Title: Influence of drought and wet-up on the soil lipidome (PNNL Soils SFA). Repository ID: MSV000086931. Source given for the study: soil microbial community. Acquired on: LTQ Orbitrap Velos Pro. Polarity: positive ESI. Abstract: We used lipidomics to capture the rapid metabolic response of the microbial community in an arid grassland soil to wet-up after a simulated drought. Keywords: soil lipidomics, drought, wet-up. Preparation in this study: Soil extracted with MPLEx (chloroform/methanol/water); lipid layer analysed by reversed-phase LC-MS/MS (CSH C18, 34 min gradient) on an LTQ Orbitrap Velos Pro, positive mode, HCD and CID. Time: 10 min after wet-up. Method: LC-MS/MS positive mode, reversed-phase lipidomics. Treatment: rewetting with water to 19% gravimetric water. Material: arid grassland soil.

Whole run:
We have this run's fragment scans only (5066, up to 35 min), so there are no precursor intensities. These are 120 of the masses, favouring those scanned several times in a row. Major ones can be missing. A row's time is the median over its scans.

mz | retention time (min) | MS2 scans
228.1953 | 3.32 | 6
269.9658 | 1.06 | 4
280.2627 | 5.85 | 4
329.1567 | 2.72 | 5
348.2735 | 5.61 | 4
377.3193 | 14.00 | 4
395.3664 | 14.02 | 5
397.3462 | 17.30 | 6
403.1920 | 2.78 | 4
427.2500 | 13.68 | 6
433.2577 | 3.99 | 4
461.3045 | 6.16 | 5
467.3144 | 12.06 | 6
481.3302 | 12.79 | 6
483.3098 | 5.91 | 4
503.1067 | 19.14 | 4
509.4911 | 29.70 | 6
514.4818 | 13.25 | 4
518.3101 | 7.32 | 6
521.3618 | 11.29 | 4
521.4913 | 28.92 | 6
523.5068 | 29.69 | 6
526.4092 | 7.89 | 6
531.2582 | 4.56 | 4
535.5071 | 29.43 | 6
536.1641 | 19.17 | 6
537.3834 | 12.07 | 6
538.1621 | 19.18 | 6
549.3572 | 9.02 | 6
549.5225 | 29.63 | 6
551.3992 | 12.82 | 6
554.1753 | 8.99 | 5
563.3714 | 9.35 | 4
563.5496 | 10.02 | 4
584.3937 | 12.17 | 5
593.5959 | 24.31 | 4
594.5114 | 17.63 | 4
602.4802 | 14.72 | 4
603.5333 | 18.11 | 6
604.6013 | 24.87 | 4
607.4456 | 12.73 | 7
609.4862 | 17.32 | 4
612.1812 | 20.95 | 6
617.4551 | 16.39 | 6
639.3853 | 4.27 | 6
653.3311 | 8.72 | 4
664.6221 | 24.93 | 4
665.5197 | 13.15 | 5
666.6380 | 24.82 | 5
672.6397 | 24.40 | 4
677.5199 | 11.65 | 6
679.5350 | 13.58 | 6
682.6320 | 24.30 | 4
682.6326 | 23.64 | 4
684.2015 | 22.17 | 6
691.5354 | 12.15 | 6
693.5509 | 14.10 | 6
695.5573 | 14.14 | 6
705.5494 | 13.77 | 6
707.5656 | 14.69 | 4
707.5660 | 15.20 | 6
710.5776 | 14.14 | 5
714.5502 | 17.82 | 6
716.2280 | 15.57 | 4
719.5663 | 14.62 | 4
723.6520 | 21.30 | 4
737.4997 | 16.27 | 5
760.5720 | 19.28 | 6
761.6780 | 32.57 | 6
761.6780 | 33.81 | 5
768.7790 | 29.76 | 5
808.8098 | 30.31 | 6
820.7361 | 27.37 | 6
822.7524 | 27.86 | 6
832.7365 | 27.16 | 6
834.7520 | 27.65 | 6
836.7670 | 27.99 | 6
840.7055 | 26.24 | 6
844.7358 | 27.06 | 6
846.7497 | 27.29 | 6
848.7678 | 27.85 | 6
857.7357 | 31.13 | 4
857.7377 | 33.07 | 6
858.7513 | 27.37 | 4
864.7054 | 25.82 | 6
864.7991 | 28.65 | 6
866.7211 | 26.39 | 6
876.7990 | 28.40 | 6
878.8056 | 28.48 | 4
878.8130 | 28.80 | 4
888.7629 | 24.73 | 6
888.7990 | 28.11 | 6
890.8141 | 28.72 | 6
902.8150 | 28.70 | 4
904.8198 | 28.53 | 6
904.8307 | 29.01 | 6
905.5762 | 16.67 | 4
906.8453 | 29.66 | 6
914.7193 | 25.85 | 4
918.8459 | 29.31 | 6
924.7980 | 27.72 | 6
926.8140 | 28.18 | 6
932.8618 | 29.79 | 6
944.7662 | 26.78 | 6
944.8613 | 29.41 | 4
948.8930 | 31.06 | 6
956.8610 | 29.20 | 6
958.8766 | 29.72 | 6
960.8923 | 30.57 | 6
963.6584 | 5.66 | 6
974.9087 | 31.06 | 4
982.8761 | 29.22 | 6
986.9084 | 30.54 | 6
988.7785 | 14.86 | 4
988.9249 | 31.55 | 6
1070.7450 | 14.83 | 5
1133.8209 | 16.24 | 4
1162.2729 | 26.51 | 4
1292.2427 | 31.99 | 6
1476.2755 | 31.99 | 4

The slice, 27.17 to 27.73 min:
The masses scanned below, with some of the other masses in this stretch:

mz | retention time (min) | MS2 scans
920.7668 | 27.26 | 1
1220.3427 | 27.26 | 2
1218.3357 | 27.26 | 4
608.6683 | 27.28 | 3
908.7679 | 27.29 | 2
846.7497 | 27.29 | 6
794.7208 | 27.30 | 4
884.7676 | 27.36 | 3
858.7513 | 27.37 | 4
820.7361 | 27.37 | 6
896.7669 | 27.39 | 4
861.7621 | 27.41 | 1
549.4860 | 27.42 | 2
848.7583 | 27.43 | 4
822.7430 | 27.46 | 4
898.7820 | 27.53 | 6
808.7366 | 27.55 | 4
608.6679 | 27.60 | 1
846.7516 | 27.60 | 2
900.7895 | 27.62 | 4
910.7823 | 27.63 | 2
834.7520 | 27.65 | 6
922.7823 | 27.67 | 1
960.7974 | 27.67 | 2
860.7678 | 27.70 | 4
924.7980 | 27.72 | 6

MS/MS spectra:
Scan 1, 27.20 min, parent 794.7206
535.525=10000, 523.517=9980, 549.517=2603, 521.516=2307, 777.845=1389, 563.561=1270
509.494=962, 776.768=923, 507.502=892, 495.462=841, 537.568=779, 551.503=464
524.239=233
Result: Tentative composition C49H96NO6+.

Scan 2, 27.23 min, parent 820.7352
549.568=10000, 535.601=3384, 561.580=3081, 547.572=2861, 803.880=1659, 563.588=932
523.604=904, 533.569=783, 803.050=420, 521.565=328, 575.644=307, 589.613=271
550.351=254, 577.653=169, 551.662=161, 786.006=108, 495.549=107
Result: Tentative composition C51H98NO6+. This scan alone may not settle the call.

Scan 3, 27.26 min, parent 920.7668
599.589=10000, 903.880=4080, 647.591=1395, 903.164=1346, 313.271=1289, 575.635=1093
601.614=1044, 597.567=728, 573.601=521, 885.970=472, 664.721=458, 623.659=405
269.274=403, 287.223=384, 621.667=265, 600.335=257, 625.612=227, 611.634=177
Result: Tentative composition C59H102NO6+.

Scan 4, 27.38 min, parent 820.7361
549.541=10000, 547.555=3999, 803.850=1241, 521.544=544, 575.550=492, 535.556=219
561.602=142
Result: Tentative composition C51H98NO6+. This scan alone may not settle the call.

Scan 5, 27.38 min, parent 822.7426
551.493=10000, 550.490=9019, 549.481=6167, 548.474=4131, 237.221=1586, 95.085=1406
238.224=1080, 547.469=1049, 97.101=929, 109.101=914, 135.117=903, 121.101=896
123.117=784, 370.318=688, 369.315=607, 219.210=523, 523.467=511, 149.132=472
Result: Tentative composition C51H98NO6+. The selected precursor is its M+2 isotope peak.

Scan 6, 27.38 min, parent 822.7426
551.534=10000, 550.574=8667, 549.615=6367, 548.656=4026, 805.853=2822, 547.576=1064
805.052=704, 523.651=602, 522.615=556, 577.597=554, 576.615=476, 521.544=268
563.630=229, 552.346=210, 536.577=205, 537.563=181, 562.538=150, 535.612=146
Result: Tentative composition C51H98NO6+. The selected precursor is its M+2 isotope peak.

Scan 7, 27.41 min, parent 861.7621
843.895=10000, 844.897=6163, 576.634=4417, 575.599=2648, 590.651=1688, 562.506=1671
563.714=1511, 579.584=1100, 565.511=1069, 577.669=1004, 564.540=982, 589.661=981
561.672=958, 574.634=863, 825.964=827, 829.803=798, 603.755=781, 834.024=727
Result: The ion is C53H101N2O6+. This ion alone may not settle the call.

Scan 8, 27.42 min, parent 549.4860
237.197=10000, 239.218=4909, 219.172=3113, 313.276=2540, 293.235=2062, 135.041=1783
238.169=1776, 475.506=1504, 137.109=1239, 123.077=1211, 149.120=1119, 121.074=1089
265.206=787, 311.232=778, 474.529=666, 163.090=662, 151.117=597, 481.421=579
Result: The ion is C35H65O4+. This scan alone may not settle the call.

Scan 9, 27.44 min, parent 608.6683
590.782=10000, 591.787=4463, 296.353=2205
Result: Reads as inorganic or metal-containing ion. This scan alone may not settle the call.

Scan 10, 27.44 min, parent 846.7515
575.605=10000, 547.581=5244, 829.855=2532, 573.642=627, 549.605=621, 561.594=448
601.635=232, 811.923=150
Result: The ion is C53H100NO6+. This scan alone may not settle the call.

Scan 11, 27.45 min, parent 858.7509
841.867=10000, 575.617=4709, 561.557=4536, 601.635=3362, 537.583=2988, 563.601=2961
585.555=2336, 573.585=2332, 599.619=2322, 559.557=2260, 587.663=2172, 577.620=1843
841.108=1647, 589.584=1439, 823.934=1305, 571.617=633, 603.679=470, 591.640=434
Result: Tentative composition C54H100NO6+.

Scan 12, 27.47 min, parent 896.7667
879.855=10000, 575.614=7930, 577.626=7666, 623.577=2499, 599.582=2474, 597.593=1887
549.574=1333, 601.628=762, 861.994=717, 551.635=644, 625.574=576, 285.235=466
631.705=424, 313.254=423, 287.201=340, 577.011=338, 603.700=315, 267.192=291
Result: Tentative composition C57H102NO6+.
Peaks:
  575.614: C40H79O+
  577.626: C40H81O+
  597.593: C42H77O+
  601.628: C42H81O+
  623.577: C43H75O2+
  625.574: C39H77O5+

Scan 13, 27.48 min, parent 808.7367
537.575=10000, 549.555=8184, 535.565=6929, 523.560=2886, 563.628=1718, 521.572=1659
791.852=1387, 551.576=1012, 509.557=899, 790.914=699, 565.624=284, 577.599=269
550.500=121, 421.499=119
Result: Tentative composition C50H98NO6+.

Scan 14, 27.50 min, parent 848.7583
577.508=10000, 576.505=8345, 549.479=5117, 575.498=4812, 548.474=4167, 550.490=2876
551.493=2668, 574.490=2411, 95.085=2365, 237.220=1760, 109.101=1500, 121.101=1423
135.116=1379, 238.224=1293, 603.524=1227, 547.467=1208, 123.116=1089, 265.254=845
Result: Tentative composition C53H100NO6+. The selected precursor is its M+2 isotope peak.

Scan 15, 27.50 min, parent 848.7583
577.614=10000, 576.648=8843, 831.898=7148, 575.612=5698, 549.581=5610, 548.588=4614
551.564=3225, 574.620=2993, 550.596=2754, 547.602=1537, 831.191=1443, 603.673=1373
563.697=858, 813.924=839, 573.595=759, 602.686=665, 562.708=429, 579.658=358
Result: The ion is C53H100NO6+. The selected precursor is its M+2 isotope peak.

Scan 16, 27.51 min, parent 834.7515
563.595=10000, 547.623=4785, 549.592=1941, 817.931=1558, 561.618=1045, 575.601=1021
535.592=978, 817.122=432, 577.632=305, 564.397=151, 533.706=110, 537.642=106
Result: The ion is C52H100NO6+. This scan alone may not settle the call.

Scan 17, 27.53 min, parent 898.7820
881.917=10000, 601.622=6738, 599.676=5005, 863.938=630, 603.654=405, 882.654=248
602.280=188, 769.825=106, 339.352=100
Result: Tentative composition C57H104NO6+.

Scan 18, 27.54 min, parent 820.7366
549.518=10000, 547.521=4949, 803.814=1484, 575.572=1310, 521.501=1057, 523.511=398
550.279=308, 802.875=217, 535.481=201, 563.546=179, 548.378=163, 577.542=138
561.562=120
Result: Tentative composition C51H98NO6+. This scan alone may not settle the call. Much of the strong signal is not assigned to this ion.

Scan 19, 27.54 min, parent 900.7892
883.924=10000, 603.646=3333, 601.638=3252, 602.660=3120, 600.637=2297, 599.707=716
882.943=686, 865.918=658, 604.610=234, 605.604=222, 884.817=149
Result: The ion is C57H104NO6+. The selected precursor is its M+2 isotope peak.

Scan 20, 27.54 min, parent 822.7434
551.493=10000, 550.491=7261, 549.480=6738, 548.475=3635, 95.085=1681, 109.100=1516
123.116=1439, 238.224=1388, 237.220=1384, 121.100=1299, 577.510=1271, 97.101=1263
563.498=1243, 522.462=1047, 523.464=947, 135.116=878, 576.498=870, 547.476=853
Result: Tentative composition C51H98NO6+. The selected precursor is its M+2 isotope peak.

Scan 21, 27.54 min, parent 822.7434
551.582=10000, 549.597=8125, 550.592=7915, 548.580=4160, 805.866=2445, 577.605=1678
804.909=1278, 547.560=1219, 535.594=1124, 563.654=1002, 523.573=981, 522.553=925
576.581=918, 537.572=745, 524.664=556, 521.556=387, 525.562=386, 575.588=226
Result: The ion is C51H98NO6+. The selected precursor is its M+2 isotope peak.

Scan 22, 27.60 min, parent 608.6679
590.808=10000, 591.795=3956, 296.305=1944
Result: Tentative composition C41H86NO+.

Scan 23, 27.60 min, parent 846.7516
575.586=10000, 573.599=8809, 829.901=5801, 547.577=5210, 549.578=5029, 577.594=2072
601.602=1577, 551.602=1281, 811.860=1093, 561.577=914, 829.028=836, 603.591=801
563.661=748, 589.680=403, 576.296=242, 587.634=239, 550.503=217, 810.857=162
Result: Tentative composition C53H100NO6+.

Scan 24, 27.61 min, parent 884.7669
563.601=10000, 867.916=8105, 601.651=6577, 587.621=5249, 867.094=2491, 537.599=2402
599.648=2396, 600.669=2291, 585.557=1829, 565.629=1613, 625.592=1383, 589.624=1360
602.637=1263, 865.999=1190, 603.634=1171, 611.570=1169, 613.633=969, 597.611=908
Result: The ion is C56H102NO6+.

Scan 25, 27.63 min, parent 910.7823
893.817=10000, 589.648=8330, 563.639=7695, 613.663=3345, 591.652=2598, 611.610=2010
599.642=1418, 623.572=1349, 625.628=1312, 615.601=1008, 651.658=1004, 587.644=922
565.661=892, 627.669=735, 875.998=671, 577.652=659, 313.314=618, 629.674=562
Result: Tentative composition C58H104NO6+.

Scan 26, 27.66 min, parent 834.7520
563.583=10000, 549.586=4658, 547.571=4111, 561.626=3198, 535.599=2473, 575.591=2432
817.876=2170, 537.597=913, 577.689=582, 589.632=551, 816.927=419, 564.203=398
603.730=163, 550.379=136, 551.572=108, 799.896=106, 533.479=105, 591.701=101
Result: Tentative composition C52H100NO6+.

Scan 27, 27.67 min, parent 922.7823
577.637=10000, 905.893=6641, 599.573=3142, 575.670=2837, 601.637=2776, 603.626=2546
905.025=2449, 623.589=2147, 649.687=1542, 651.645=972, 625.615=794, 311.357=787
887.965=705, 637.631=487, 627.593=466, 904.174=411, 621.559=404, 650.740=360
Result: Tentative composition C59H104NO6+.

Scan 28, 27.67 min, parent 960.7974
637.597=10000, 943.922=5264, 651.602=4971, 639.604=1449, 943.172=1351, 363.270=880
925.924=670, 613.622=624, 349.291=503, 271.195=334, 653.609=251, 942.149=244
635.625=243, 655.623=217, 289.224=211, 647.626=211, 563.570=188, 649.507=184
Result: Tentative composition C62H106NO6+.

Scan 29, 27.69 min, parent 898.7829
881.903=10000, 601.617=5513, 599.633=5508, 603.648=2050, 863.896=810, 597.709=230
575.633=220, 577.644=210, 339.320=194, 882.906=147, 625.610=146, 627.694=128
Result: The ion is C57H104NO6+. This scan alone may not settle the call.

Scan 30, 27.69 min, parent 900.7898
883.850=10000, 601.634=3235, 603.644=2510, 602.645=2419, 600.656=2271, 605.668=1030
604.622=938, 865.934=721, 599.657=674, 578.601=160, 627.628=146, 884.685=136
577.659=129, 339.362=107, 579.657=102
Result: The ion is C57H104NO6+. The selected precursor is its M+2 isotope peak.

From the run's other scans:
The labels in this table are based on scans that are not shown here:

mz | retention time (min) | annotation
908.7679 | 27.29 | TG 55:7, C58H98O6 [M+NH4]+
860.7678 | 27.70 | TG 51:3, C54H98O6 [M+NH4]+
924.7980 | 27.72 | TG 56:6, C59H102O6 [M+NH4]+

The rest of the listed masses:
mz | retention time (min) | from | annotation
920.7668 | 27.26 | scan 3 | tentatively C59H102NO6+
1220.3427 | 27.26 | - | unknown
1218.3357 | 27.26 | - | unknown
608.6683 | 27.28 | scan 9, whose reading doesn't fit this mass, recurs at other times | unknown (perhaps background, or a peak's tail)
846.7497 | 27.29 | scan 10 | probably C53H100NO6+
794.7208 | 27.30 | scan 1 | tentatively C49H96NO6+
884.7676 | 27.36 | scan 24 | probably C56H102NO6+
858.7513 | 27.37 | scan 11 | tentatively C54H100NO6+
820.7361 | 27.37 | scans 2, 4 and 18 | tentatively C51H98NO6+
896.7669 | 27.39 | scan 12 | tentatively C57H102NO6+
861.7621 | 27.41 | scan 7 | probably C53H101N2O6+
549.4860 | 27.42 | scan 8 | probably C35H65O4+
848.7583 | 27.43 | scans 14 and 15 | perhaps an isotope peak of C53H100NO6+
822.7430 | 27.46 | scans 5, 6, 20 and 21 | perhaps an isotope peak of C51H98NO6+
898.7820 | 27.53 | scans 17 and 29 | tentatively C57H104NO6+
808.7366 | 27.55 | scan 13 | tentatively C50H98NO6+
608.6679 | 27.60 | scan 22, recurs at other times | tentatively C41H86NO+ (perhaps background, or a peak's tail)
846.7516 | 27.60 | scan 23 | tentatively C53H100NO6+
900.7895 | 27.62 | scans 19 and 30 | perhaps an isotope peak of C57H104NO6+
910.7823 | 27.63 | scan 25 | tentatively C58H104NO6+
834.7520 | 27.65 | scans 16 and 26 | probably C52H100NO6+
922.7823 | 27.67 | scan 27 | tentatively C59H104NO6+
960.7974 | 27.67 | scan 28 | tentatively C62H106NO6+